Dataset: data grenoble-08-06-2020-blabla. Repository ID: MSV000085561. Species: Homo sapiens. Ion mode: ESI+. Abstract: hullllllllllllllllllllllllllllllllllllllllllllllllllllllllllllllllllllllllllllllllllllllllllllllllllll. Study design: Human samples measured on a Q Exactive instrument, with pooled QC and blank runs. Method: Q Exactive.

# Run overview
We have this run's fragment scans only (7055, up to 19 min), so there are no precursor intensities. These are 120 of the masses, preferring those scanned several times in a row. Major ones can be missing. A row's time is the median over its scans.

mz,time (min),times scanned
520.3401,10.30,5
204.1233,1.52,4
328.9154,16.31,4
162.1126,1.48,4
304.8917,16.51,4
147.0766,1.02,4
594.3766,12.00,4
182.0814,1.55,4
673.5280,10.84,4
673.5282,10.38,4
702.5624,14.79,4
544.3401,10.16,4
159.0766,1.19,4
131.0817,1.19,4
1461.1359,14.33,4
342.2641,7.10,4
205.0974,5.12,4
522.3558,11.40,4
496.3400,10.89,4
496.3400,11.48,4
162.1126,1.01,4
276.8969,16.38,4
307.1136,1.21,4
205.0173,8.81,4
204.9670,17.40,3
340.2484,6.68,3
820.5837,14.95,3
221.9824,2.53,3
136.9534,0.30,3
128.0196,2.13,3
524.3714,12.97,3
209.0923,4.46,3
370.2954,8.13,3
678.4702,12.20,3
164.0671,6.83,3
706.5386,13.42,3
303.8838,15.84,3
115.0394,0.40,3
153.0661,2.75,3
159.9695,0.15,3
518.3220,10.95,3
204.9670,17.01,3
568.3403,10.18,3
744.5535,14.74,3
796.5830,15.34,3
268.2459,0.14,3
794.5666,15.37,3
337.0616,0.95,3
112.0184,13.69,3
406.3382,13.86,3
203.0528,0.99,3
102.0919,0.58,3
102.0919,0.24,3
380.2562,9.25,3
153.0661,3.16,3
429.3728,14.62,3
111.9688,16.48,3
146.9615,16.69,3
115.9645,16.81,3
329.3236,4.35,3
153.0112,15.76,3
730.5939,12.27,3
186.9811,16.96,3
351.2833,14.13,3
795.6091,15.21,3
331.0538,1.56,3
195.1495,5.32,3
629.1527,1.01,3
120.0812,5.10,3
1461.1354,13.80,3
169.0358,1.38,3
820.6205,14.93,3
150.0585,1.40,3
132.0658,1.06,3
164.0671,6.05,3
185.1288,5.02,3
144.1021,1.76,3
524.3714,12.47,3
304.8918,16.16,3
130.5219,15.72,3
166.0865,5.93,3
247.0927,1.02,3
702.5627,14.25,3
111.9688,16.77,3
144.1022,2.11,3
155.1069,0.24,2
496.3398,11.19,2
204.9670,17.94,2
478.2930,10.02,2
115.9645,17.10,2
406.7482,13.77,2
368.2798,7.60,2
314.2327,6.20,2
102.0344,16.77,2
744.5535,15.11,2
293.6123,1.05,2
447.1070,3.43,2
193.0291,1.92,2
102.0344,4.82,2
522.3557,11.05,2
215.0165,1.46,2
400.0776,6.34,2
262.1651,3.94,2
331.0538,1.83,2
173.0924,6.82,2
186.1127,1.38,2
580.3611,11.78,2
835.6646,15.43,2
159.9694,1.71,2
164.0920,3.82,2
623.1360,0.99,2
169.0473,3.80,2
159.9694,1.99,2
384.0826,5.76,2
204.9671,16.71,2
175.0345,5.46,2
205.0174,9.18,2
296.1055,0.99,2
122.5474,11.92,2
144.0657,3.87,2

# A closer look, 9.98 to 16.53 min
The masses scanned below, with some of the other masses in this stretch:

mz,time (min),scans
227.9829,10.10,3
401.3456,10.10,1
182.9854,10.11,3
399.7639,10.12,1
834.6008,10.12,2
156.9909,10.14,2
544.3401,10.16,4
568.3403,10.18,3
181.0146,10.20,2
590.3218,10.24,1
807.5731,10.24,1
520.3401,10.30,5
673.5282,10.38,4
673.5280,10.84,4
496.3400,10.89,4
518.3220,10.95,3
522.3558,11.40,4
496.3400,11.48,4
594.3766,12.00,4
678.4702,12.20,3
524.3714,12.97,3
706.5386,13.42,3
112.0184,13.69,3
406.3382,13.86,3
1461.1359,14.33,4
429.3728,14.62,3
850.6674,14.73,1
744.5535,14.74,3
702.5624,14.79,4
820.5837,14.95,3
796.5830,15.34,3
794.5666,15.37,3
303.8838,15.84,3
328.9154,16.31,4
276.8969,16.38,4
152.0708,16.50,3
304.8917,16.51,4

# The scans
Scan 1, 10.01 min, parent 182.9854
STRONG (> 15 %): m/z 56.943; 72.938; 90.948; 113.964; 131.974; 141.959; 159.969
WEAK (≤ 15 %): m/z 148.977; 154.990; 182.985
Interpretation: Reads as inorganic or metal-containing ion.

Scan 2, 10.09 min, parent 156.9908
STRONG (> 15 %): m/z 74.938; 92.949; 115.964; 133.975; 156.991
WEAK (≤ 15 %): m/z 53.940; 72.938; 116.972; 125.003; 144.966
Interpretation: Reads as inorganic or metal-containing ion.

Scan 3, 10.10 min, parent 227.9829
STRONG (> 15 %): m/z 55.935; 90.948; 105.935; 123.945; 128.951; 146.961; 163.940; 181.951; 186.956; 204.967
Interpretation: Reads as inorganic or metal-containing ion.

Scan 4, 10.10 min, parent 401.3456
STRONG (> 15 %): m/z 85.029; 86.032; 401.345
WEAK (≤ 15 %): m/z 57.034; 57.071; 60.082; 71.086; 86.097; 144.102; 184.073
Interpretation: Composition C23H46NO4+; not identified further. Class: Fatty Acyls. The selected precursor is its M+1 isotope peak.

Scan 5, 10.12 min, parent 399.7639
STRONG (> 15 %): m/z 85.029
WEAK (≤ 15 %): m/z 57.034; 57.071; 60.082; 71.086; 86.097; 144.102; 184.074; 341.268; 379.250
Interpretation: Small ions: 85.029 C4H5O2+, 60.082 C3H10N+. Often a marker: 85.029 (the acylcarnitine marker); isomers are possible.

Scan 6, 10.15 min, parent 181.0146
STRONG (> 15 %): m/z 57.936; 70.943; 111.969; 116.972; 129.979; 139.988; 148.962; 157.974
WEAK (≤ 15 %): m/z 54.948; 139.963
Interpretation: Reads as inorganic or metal-containing ion.

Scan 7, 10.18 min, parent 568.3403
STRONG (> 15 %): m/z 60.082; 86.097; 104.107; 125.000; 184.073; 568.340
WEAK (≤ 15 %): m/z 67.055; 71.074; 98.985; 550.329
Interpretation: [M+H]+ of LPC 22:6, C30H50NO7P (rule-based lipid annotation).
Peaks: 60.082 C3H10N+; 86.097 C5H12N+; 104.107 C5H14NO+; 125.000 C2H6O4P+; 184.073 C5H15NO4P+; 568.340 C30H51NO7P+ precursor

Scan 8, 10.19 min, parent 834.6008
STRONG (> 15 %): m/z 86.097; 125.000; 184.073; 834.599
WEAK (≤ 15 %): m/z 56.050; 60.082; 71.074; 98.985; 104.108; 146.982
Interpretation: Small ions: 86.097 C5H12N+, 60.082 C3H10N+.

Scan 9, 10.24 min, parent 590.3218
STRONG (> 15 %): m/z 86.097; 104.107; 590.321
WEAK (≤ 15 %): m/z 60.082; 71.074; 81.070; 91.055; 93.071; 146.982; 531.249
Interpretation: Appears at about the same time as scan 7, and together they fit one molecule, C30H50NO7P, as [M+H]+ there and [M+Na]+ here. From this scan alone: Small ions: 104.107 C5H14NO+, 86.097 C5H12N+, 60.082 C3H10N+. Often a marker: 104.107 (choline), 86.097 (leucine or isoleucine immonium); isomers are possible.

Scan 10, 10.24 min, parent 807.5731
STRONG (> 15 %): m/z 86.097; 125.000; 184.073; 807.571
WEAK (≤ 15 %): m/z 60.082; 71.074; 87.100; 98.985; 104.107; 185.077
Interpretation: Likely the lipid PC 38:6 (C46H80NO8P, [M+H]+). The selected precursor is its M+1 isotope peak.

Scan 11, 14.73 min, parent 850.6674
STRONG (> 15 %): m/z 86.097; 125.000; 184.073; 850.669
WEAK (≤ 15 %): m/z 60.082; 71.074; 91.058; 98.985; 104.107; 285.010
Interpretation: Lipid: PC O-42:5 (C50H92NO7P, [M+H]+).
Peaks: 60.082 C3H10N+; 86.097 C5H12N+; 125.000 C2H6O4P+; 184.073 C5H15NO4P+; 850.669 C50H93NO7P+ precursor

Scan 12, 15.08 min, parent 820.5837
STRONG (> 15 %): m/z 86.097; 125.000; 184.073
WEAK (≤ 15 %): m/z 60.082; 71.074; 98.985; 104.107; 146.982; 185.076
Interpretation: Likely formula C47H82NO8P ([M+H]+, ion C47H83NO8P+). Class: Glycerophospholipids.
Peaks: 60.082 C3H10N+; 86.097 C5H12N+; 125.000 C2H6O4P+; 184.073 C5H15NO4P+

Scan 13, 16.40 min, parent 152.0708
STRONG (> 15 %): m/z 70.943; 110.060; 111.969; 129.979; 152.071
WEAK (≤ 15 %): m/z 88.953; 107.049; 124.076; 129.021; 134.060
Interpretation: [M+H]+ of C8H9NO2, probably Acetaminophen, CC(=O)Nc1ccc(O)cc1.
Candidates for C8H9NO2 [M+H]+, with the chance of each: Acetaminophen, CC(=O)Nc1ccc(O)cc1: 74%; 3-Acetamidophenol, CC(=O)Nc1cccc(O)c1: 3%; not listed: 23%
Peaks: 110.060 C6H8NO+; 124.076 C7H10NO+; 134.060 C8H8NO+; 152.071 C8H10NO2+ precursor

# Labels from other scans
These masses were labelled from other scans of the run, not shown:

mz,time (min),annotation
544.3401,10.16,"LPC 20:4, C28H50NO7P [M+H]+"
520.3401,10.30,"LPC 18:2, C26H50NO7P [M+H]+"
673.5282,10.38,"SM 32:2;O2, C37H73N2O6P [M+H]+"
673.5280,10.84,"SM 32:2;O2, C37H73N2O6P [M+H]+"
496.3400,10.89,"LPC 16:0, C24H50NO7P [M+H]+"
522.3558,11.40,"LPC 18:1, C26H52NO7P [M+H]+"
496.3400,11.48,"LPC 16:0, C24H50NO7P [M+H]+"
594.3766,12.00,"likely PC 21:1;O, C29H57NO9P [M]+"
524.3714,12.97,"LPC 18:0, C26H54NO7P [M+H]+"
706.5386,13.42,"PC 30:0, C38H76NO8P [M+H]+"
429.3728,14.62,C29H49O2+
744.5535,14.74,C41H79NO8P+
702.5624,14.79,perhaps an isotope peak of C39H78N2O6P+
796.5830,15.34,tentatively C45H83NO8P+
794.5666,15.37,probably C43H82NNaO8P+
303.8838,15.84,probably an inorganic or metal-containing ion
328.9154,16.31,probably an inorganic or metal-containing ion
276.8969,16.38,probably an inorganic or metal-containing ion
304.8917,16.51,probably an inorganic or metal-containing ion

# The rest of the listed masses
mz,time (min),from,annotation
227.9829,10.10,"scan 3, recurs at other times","probably an inorganic or metal-containing ion (perhaps background, or a peak's tail)"
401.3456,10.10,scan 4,perhaps an isotope peak of C23H46NO4+
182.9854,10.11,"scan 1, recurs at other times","probably an inorganic or metal-containing ion (perhaps background, or a peak's tail)"
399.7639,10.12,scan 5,unassigned
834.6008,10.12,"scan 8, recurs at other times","unassigned (perhaps background, or a peak's tail)"
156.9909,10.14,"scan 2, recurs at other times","probably an inorganic or metal-containing ion (perhaps background, or a peak's tail)"
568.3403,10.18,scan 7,"LPC 22:6, C30H50NO7P [M+H]+"
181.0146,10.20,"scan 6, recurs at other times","probably an inorganic or metal-containing ion (perhaps background, or a peak's tail)"
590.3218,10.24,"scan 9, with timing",probably [M+Na]+ of the molecule that gives 568.3403 (LPC 22:6)
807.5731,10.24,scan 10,perhaps an isotope peak of C46H81NO8P+
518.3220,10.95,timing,probably [M+Na]+ of the molecule that gives 496.3400 (LPC 16:0)
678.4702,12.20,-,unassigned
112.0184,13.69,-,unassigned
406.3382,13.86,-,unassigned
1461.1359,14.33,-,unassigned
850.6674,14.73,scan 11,"PC O-42:5, C50H92NO7P [M+H]+"
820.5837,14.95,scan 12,probably C47H82NO8P [M+H]+
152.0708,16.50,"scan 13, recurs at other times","likely Acetaminophen, C8H9NO2 [M+H]+ (perhaps background, or a peak's tail)"

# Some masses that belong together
- At 10.18 min, 2 masses probably come from one molecule, LPC 22:6 (C30H50NO7P): 568.3403 [M+H]+ and 590.3218 [M+Na]+.
- At 10.89 min, 2 masses probably come from one molecule, LPC 16:0 (C24H50NO7P): 496.3400 [M+H]+ and 518.3220 [M+Na]+.